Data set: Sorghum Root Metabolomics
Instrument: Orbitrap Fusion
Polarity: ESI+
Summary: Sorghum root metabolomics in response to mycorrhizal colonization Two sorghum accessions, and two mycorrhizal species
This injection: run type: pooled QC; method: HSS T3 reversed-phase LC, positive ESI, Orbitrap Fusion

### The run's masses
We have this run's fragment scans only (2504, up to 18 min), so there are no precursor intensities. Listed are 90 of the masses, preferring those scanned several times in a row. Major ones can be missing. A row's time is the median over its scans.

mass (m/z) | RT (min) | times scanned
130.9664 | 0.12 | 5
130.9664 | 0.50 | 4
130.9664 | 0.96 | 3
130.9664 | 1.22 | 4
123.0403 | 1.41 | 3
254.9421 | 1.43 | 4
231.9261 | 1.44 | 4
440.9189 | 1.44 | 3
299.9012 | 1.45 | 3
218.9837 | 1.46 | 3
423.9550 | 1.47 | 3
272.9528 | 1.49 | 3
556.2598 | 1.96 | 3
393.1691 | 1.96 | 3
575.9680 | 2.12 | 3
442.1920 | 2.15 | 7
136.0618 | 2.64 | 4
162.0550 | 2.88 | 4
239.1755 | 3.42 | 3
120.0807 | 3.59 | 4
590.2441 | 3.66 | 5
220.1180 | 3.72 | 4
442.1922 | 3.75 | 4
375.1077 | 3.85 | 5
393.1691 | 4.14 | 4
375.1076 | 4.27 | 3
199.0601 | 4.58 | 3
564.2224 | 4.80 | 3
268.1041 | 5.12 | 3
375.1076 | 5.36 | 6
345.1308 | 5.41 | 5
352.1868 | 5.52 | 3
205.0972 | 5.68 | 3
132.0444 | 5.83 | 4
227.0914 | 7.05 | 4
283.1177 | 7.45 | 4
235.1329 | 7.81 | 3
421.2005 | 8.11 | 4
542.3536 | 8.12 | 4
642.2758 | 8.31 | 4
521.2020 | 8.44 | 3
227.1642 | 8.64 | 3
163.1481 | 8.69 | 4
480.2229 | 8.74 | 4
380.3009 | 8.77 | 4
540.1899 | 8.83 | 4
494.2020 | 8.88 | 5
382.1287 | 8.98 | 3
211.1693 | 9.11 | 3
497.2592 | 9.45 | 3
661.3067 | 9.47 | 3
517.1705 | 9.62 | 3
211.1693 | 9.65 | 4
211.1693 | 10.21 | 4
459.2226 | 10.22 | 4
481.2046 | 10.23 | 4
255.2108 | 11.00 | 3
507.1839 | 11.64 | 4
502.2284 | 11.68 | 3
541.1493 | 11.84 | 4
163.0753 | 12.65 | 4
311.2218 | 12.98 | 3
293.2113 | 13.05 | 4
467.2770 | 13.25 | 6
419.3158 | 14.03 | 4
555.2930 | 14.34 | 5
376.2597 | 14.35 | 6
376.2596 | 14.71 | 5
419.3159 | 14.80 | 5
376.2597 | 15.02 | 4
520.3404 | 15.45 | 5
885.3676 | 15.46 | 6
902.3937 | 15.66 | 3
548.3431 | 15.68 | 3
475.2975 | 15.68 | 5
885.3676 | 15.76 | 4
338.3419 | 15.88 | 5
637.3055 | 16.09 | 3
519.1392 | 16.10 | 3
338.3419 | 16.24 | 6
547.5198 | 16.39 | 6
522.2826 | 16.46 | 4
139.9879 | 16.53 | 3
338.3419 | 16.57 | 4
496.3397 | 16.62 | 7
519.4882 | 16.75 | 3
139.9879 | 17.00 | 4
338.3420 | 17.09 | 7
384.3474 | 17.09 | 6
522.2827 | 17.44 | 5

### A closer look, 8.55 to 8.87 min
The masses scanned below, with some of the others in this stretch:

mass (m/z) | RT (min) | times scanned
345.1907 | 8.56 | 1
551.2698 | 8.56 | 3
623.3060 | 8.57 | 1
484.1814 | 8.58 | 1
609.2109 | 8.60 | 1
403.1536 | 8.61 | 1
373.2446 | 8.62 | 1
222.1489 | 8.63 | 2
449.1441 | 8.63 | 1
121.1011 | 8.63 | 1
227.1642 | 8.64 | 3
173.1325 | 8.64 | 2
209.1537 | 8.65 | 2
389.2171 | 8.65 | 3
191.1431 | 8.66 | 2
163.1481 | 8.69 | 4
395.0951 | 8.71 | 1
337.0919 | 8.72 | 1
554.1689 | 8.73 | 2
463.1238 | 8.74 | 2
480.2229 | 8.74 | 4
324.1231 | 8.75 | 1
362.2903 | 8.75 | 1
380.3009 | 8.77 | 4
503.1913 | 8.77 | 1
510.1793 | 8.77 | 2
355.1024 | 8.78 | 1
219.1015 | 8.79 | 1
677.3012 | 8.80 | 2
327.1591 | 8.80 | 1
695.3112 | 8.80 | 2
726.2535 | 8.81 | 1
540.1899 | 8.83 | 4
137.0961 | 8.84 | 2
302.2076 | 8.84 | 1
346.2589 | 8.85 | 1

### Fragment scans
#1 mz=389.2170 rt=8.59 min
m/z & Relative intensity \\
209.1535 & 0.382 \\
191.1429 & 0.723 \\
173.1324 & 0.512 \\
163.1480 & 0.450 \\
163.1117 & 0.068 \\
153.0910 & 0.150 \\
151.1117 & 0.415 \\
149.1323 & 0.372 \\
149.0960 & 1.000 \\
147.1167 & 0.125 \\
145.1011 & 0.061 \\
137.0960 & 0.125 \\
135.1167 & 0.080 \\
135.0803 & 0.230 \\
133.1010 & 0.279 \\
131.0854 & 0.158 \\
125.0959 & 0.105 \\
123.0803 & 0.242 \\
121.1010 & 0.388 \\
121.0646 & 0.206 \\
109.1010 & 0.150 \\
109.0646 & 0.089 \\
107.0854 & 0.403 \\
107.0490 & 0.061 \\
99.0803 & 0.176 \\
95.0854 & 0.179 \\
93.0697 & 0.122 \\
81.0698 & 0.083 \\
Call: Likely formula C19H32O8 ([M+H]+, ion C19H33O8+). Confidence 0.97. Class: Fatty Acyls.
Peaks:
209.1535 C13H21O2+ (C6H12O6 lost)
191.1429 C13H19O+ (C6H14O7 lost)
173.1324 C13H17+
163.1480 C12H19+
163.1117 C11H15O+
153.0910 C9H13O2+
151.1117 C10H15O+
149.1323 C11H17+
149.0960 C10H13O+
147.1167 C11H15+
145.1011 C11H13+
137.0960 C9H13O+
135.1167 C10H15+
135.0803 C9H11O+
133.1010 C10H13+
131.0854 C10H11+
125.0959 C8H13O+
123.0803 C8H11O+
121.1010 C9H13+
121.0646 C8H9O+
109.1010 C8H13+
109.0646 C7H9O+
107.0854 C8H11+
107.0490 C7H7O+
99.0803 C6H11O+
95.0854 C7H11+
93.0697 C7H9+
81.0698 C6H9+

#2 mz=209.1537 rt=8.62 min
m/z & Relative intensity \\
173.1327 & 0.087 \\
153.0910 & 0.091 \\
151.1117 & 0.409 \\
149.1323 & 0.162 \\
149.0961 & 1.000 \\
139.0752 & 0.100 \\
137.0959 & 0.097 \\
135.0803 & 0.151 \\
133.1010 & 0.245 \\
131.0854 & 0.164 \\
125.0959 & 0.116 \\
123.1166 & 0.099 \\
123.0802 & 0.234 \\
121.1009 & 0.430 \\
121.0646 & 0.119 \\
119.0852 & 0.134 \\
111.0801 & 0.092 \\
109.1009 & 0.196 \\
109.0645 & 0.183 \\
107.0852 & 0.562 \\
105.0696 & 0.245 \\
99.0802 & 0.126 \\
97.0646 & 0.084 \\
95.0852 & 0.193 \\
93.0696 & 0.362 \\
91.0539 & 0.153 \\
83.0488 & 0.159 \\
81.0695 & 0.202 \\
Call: Composition C13H21O2+; not identified further. Confidence 1.00.
Peaks:
173.1327 C13H17+ (2 H2O lost)
153.0910 C9H13O2+ (C4H8 lost)
151.1117 C10H15O+ (C3H6O lost)
149.1323 C11H17+ (C2H4O2 lost)
149.0961 C10H13O+ (C3H8O lost)
139.0752 C8H11O2+ (C5H10 lost)
137.0959 C9H13O+ (C4H8O lost)
135.0803 C9H11O+ (C4H10O lost)
133.1010 C10H13+ (C3H8O2 lost)
131.0854 C10H11+
125.0959 C8H13O+ (C5H8O lost)
123.1166 C9H15+ (C4H6O2 lost)
123.0802 C8H11O+ (C5H10O lost)
121.1009 C9H13+ (C4H8O2 lost)
121.0646 C8H9O+ (C5H12O lost)
119.0852 C9H11+ (C4H10O2 lost)
111.0801 C7H11O+ (C6H10O lost)
109.1009 C8H13+ (C5H8O2 lost)
109.0645 C7H9O+ (C6H12O lost)
107.0852 C8H11+ (C5H10O2 lost)
105.0696 C8H9+ (C5H12O2 lost)
99.0802 C6H11O+ (C7H10O lost)
97.0646 C6H9O+ (C7H12O lost)
95.0852 C7H11+ (C6H10O2 lost)
93.0696 C7H9+ (C6H12O2 lost)
91.0539 C7H7+ (C6H14O2 lost)
83.0488 C5H7O+ (C8H14O lost)
81.0695 C6H9+ (C7H12O2 lost)

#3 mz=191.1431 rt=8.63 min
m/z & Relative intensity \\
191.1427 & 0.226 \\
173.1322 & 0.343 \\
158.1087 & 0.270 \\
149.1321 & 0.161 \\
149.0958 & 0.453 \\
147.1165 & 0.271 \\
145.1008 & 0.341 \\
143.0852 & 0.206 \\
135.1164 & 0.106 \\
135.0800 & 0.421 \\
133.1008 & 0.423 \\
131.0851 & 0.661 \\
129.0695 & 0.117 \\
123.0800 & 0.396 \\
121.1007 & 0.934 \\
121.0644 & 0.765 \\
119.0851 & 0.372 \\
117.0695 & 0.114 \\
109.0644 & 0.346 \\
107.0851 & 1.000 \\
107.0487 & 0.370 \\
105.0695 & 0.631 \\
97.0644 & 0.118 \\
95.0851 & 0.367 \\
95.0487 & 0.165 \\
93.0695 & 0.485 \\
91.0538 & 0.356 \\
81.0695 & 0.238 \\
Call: Composition C13H19O+; not identified further. Confidence 1.00.
Peaks:
191.1427 C13H19O+ (precursor)
173.1322 C13H17+ (H2O lost)
158.1087 C12H14+•
149.1321 C11H17+ (C2H2O lost)
149.0958 C10H13O+ (C3H6 lost)
147.1165 C11H15+ (C2H4O lost)
145.1008 C11H13+ (C2H6O lost)
143.0852 C11H11+
135.1164 C10H15+ (C3H4O lost)
135.0800 C9H11O+ (C4H8 lost)
133.1008 C10H13+ (C3H6O lost)
131.0851 C10H11+ (C3H8O lost)
129.0695 C10H9+
123.0800 C8H11O+ (C5H8 lost)
121.1007 C9H13+ (C4H6O lost)
121.0644 C8H9O+ (C5H10 lost)
119.0851 C9H11+ (C4H8O lost)
117.0695 C9H9+ (C4H10O lost)
109.0644 C7H9O+ (C6H10 lost)
107.0851 C8H11+ (C5H8O lost)
107.0487 C7H7O+ (C6H12 lost)
105.0695 C8H9+ (C5H10O lost)
97.0644 C6H9O+ (C7H10 lost)
95.0851 C7H11+ (C6H8O lost)
95.0487 C6H7O+ (C7H12 lost)
93.0695 C7H9+ (C6H10O lost)
91.0538 C7H7+ (C6H12O lost)
81.0695 C6H9+ (C7H10O lost)

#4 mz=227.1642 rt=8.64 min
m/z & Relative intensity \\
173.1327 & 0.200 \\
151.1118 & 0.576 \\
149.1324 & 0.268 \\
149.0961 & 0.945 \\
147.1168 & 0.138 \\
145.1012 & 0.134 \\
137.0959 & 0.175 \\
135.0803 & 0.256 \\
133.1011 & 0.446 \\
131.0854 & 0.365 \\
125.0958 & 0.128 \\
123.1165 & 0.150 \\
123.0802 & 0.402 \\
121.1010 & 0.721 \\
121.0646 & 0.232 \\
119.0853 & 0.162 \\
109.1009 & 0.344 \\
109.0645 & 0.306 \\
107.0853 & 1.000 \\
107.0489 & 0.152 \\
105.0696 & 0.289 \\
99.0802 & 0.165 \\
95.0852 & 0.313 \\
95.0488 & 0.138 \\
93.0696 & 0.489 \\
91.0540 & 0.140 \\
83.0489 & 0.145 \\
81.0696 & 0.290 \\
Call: Likely formula C13H22O3 ([M+H]+, ion C13H23O3+). Confidence 0.98.
Peaks:
173.1327 C13H17+ (3 H2O lost)
151.1118 C10H15O+ (C3H8O2 lost)
149.1324 C11H17+ (C2H6O3 lost)
149.0961 C10H13O+
147.1168 C11H15+
145.1012 C11H13+
137.0959 C9H13O+ (C4H10O2 lost)
133.1011 C10H13+
131.0854 C10H11+
125.0958 C8H13O+ (C5H10O2 lost)
123.1165 C9H15+ (C4H8O3 lost)
123.0802 C8H11O+ (C5H12O2 lost)
121.1010 C9H13+ (C4H10O3 lost)
121.0646 C8H9O+
119.0853 C9H11+
109.1009 C8H13+ (C5H10O3 lost)
109.0645 C7H9O+ (C6H14O2 lost)
107.0853 C8H11+ (C5H12O3 lost)
107.0489 C7H7O+
105.0696 C8H9+
99.0802 C6H11O+ (C7H12O2 lost)
95.0852 C7H11+ (C6H12O3 lost)
95.0488 C6H7O+ (C7H16O2 lost)
93.0696 C7H9+ (C6H14O3 lost)
91.0540 C7H7+
83.0489 C5H7O+ (C8H16O2 lost)
81.0696 C6H9+ (C7H14O3 lost)

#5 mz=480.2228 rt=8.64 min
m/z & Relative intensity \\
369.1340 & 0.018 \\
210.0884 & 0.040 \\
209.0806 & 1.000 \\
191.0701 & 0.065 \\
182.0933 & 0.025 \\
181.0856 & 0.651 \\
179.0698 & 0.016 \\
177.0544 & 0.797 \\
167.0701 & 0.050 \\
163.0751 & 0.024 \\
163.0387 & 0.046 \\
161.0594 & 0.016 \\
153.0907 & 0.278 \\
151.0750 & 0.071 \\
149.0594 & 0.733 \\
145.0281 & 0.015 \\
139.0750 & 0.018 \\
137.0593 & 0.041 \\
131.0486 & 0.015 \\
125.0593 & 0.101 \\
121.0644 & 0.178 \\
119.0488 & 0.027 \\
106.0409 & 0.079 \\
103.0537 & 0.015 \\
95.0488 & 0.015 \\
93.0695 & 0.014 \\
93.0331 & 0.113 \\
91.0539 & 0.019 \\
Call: Likely formula C24H30O9 ([M+NH4]+, ion C24H34NO9+). Confidence 0.97.
Peaks:
209.0806 C11H13O4+
191.0701 C11H11O3+
181.0856 C10H13O3+
177.0544 C10H9O3+
167.0701 C9H11O3+
163.0387 C9H7O3+
153.0907 C9H13O2+
151.0750 C9H11O2+
149.0594 C9H9O2+
137.0593 C8H9O2+
125.0593 C7H9O2+
121.0644 C8H9O+
93.0331 C6H5O+

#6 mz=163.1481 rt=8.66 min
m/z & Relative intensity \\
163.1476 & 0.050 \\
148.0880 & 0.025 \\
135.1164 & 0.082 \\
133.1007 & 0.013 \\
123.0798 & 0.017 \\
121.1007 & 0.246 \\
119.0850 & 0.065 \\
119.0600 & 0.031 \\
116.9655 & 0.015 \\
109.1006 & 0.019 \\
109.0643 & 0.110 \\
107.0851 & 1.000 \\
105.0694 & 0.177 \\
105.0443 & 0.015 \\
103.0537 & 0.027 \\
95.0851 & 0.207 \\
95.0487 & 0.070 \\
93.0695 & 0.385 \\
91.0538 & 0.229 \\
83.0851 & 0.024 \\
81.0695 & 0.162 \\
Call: Composition C12H19+; not identified further. Confidence 1.00.
Peaks:
163.1476 C12H19+ (precursor)
135.1164 C10H15+ (C2H4 lost)
121.1007 C9H13+ (C3H6 lost)
119.0850 C9H11+ (C3H8 lost)
107.0851 C8H11+ (C4H8 lost)
105.0694 C8H9+ (C4H10 lost)
95.0851 C7H11+ (C5H8 lost)
93.0695 C7H9+ (C5H10 lost)
91.0538 C7H7+ (C5H12 lost)
81.0695 C6H9+ (C6H10 lost)

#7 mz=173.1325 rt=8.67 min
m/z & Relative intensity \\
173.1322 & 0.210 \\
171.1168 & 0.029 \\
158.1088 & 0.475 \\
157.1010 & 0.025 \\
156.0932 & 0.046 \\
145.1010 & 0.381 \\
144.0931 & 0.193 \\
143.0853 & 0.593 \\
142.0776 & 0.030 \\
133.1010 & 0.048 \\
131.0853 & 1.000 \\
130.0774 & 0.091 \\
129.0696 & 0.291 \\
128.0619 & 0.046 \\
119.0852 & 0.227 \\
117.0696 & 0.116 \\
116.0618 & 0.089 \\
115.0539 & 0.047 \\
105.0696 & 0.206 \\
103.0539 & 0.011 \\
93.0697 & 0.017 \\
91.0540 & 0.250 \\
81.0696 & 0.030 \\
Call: Composition C13H17+; not identified further. Confidence 1.00.
Peaks:
173.1322 C13H17+ (precursor)
158.1088 C12H14+•
145.1010 C11H13+ (C2H4 lost)
144.0931 C11H12+•
143.0853 C11H11+ (C2H6 lost)
133.1010 C10H13+ (C3H4 lost)
131.0853 C10H11+ (C3H6 lost)
129.0696 C10H9+ (C3H8 lost)
119.0852 C9H11+ (C4H6 lost)
117.0696 C9H9+ (C4H8 lost)
115.0539 C9H7+ (C4H10 lost)
105.0696 C8H9+ (C5H8 lost)
91.0540 C7H7+ (C6H10 lost)

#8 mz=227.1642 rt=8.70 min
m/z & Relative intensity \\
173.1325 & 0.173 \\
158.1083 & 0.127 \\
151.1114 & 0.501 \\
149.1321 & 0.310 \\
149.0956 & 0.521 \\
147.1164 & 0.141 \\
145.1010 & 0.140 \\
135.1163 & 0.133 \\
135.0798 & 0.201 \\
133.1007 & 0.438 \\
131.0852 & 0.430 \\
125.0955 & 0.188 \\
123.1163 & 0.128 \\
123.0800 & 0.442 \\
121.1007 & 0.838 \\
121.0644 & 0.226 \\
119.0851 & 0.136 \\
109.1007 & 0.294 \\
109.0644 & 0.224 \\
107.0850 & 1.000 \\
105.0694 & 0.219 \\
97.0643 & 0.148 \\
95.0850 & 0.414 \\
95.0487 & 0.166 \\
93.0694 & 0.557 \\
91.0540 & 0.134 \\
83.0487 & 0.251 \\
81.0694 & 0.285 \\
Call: Likely formula C13H22O3 ([M+H]+, ion C13H23O3+). Confidence 0.98.
Peaks:
173.1325 C13H17+ (3 H2O lost)
158.1083 C12H14+•
151.1114 C10H15O+ (C3H8O2 lost)
149.1321 C11H17+ (C2H6O3 lost)
149.0956 C10H13O+
147.1164 C11H15+
145.1010 C11H13+
135.1163 C10H15+ (C3H8O3 lost)
133.1007 C10H13+
131.0852 C10H11+
125.0955 C8H13O+ (C5H10O2 lost)
123.1163 C9H15+ (C4H8O3 lost)
123.0800 C8H11O+ (C5H12O2 lost)
121.1007 C9H13+ (C4H10O3 lost)
121.0644 C8H9O+
119.0851 C9H11+
109.1007 C8H13+ (C5H10O3 lost)
109.0644 C7H9O+ (C6H14O2 lost)
107.0850 C8H11+ (C5H12O3 lost)
105.0694 C8H9+
97.0643 C6H9O+ (C7H14O2 lost)
95.0850 C7H11+ (C6H12O3 lost)
95.0487 C6H7O+ (C7H16O2 lost)
93.0694 C7H9+ (C6H14O3 lost)
91.0540 C7H7+
83.0487 C5H7O+ (C8H16O2 lost)
81.0694 C6H9+ (C7H14O3 lost)

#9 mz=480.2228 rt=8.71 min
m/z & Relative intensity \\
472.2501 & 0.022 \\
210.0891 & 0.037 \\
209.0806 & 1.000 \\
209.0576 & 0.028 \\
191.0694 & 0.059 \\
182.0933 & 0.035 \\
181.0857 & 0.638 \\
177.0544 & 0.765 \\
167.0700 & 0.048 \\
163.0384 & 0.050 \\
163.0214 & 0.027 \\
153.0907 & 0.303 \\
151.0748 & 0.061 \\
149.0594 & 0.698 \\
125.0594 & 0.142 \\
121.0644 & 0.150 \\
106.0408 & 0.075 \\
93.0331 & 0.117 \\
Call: Composition C24H34NO9+; not identified further. Confidence 0.98.
Peaks:
209.0806 C11H13O4+
191.0694 C11H11O3+
181.0857 C10H13O3+
177.0544 C10H9O3+
167.0700 C9H11O3+
163.0384 C9H7O3+
153.0907 C9H13O2+
151.0748 C9H11O2+
149.0594 C9H9O2+
125.0594 C7H9O2+
121.0644 C8H9O+
93.0331 C6H5O+

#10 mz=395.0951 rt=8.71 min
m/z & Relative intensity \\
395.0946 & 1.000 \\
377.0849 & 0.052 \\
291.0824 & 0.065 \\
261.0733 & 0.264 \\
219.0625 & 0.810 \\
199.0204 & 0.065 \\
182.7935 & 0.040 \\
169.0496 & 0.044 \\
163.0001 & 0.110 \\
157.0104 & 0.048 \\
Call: [M+Na]+ of C16H20O10: O=C(OCC(O)COC1OC(C(=O)O)C(O)C(O)C1O)c1ccccc1, or an isomer much like it. Confidence 0.97. Class: Organooxygen compounds.
Peaks:
395.0946 C16H20NaO10+ (precursor)
291.0824 C13H16NaO6+ (C3H4O4 lost)
261.0733 C12H14NaO5+ (C4H6O5 lost)
219.0625 C10H12NaO4+ (C6H8O6 lost)
199.0204 C6H8NaO6+ (C10H12O4 lost)
169.0496 C8H9O4+
163.0001 C6H4NaO4+
157.0104 C4H6NaO5+

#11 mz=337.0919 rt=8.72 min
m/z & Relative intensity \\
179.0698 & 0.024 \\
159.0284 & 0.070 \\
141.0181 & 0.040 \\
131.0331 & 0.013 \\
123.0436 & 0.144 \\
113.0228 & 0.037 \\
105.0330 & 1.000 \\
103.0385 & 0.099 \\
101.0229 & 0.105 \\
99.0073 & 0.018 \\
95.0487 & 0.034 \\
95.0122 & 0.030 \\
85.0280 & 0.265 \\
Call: Ion formula probably C16H17O8+. Confidence 0.85.
Peaks:
159.0284 C6H7O5+ (C10H10O3 lost)
123.0436 C7H7O2+
105.0330 C7H5O+
103.0385 C4H7O3+
101.0229 C4H5O3+
85.0280 C4H5O2+

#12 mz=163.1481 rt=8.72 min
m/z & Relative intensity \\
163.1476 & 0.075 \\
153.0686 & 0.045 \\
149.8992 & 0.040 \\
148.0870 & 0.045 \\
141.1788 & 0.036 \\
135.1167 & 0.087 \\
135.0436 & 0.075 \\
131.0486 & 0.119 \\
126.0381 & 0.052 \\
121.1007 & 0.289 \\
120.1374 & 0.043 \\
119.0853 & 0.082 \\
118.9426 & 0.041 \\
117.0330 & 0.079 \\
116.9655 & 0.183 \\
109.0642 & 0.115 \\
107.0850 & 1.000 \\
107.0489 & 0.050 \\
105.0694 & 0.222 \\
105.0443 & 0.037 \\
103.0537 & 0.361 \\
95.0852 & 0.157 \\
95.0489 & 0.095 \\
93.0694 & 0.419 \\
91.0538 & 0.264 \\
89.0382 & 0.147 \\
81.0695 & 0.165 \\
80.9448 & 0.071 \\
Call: Composition C12H19+; not identified further. Confidence 1.00.
Peaks:
163.1476 C12H19+ (precursor)
135.1167 C10H15+ (C2H4 lost)
121.1007 C9H13+ (C3H6 lost)
119.0853 C9H11+ (C3H8 lost)
107.0850 C8H11+ (C4H8 lost)
105.0694 C8H9+ (C4H10 lost)
95.0852 C7H11+ (C5H8 lost)
93.0694 C7H9+ (C5H10 lost)
91.0538 C7H7+ (C5H12 lost)
81.0695 C6H9+ (C6H10 lost)

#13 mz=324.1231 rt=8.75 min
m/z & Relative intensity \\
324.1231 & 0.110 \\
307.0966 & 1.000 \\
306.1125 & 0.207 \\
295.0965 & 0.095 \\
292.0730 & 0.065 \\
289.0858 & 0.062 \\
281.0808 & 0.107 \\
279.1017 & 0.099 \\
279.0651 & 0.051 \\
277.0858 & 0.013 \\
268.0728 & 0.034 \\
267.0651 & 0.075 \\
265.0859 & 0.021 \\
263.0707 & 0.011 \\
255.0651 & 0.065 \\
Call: Composition C19H18NO4+; not identified further.

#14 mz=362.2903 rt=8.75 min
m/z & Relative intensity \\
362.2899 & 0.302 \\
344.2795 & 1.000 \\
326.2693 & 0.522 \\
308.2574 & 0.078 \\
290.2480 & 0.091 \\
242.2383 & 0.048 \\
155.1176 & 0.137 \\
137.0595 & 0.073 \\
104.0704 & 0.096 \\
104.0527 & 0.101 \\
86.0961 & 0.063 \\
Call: Composition C19H40NO5+; not identified further.

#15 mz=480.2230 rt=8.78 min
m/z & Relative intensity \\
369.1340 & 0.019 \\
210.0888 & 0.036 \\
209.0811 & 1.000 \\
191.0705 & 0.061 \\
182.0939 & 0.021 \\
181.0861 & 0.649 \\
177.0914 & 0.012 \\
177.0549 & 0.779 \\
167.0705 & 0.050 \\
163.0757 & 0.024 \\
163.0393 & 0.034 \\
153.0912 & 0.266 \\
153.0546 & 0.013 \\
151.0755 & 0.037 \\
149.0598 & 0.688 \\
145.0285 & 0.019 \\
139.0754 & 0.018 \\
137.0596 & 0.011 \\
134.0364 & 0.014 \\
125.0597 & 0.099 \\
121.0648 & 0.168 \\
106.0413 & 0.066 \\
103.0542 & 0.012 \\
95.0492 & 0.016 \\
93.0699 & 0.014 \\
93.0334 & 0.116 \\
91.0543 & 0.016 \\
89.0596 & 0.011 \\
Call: Likely formula C24H30O9 ([M+NH4]+, ion C24H34NO9+). Confidence 0.97.
Peaks:
209.0811 C11H13O4+
191.0705 C11H11O3+
181.0861 C10H13O3+
177.0549 C10H9O3+
167.0705 C9H11O3+
153.0912 C9H13O2+
149.0598 C9H9O2+
125.0597 C7H9O2+
121.0648 C8H9O+
93.0334 C6H5O+

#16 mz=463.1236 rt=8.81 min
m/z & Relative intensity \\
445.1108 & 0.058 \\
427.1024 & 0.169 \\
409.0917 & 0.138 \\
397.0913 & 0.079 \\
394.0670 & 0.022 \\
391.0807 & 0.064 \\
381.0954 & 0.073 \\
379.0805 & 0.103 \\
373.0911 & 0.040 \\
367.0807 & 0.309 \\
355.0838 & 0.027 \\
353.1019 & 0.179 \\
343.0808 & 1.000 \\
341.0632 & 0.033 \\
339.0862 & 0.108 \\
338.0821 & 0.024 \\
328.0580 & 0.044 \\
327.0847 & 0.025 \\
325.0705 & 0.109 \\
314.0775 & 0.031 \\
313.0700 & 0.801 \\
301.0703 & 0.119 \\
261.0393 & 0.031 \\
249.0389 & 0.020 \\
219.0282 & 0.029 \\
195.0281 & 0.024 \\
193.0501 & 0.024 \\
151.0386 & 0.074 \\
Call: C22H22O11, seen as [M+H]+. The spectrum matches Isoscoparin, COc1cc(-c2cc(=O)c3c(O)c(C4OC(CO)C(O)C(O)C4O)c(O)cc3o2)ccc1O (MSI level 2). The isomer Swertiajaponin (COc1cc2oc(-c3ccc(O)c(O)c3)cc(=O)c2c(O)c1C1OC(CO)C(O)C(O)C1O) fits about as well.
Peaks:
445.1108 C22H21O10+ (H2O lost)
397.0913 C21H17O8+
391.0807 C22H15O7+
381.0954 C21H17O7+
379.0805 C21H15O7+
367.0807 C20H15O7+
353.1019 C20H17O6+ (C2H6O5 lost)
343.0808 C18H15O7+ (C4H8O4 lost)
339.0862 C19H15O6+ (C3H8O5 lost)
327.0847 C18H15O6+ (C4H8O5 lost)
325.0705 C18H13O6+ (C4H10O5 lost)
313.0700 C17H13O6+ (C5H10O5 lost)
301.0703 C16H13O6+ (C6H10O5 lost)

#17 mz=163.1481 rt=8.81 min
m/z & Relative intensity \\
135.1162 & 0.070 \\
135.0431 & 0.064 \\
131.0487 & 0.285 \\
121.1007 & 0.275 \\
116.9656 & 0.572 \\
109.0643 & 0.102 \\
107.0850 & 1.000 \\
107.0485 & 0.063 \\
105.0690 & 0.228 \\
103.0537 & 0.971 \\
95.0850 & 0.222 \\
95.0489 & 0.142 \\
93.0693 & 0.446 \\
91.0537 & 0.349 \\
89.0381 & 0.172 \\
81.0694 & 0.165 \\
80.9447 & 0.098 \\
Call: Composition C12H19+; not identified further. Confidence 1.00.
Peaks:
135.1162 C10H15+ (C2H4 lost)
121.1007 C9H13+ (C3H6 lost)
107.0850 C8H11+ (C4H8 lost)
105.0690 C8H9+ (C4H10 lost)
95.0850 C7H11+ (C5H8 lost)
93.0693 C7H9+ (C5H10 lost)
91.0537 C7H7+ (C5H12 lost)
81.0694 C6H9+ (C6H10 lost)

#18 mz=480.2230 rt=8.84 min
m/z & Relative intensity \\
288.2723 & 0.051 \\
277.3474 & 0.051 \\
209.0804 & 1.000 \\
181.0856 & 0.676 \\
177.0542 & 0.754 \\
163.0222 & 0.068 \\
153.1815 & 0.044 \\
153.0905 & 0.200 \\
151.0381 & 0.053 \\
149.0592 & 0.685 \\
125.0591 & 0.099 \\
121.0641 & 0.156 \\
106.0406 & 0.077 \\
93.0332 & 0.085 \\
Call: Likely formula C24H30O9 ([M+NH4]+, ion C24H34NO9+). Confidence 0.97.
Peaks:
209.0804 C11H13O4+
181.0856 C10H13O3+
177.0542 C10H9O3+
153.0905 C9H13O2+
151.0381 C8H7O3+
149.0592 C9H9O2+
125.0591 C7H9O2+
121.0641 C8H9O+
93.0332 C6H5O+

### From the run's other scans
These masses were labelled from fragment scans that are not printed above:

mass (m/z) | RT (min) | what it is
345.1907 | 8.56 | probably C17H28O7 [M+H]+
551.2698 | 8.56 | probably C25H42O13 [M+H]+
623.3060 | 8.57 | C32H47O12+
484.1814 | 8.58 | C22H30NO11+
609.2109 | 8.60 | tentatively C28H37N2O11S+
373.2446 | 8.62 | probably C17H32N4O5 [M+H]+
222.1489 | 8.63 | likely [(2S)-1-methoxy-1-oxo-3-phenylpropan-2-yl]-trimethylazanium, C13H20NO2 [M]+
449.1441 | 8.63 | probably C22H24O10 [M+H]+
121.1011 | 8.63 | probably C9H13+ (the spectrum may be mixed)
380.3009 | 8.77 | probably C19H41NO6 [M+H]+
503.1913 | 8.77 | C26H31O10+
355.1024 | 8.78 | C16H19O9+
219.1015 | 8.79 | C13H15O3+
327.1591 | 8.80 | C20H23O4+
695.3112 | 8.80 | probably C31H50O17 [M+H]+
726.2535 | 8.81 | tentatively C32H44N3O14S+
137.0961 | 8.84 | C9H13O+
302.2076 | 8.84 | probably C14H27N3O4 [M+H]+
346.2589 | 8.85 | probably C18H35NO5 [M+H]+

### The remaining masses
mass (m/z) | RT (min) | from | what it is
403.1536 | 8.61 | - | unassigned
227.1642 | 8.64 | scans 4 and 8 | probably C13H22O3 [M+H]+
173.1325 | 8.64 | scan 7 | C13H17+
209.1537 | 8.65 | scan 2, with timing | probably [M+H-H2O]+ of the molecule that gives 227.1642 (C13H22O3)
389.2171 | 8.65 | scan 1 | probably C19H32O8 [M+H]+
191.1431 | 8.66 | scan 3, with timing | probably [M+H-2H2O]+ of the molecule that gives 227.1642 (C13H22O3)
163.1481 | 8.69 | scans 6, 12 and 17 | C12H19+
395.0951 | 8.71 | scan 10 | O=C(OCC(O)COC1OC(C(=O)O)C(O)C(O)C1O)c1ccccc1 or an isomer, C16H20O10 [M+Na]+
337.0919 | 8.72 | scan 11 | tentatively C16H17O8+
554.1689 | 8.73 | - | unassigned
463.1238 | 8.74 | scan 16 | putatively Isoscoparin or an isomer, C22H22O11 [M+H]+
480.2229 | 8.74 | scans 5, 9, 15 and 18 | probably C24H30O9 [M+NH4]+
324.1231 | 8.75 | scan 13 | probably C19H18NO4+
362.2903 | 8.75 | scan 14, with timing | probably [M+H-H2O]+ of the molecule that gives 380.3009 (C19H41NO6)
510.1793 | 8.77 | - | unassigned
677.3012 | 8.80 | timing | probably [M+H-H2O]+ of the molecule that gives 695.3112 (C31H50O17)
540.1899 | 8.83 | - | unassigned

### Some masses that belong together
- At 8.64 min, 3 masses probably come from one molecule, C13H22O3: 227.1642 [M+H]+, 209.1537 [M+H-H2O]+ and 191.1431 [M+H-2H2O]+.
- At 8.77 min, 2 masses probably come from one molecule, C19H41NO6: 380.3009 [M+H]+ and 362.2903 [M+H-H2O]+.
- At 8.80 min, 2 masses probably come from one molecule, C31H50O17: 695.3112 [M+H]+ and 677.3012 [M+H-H2O]+.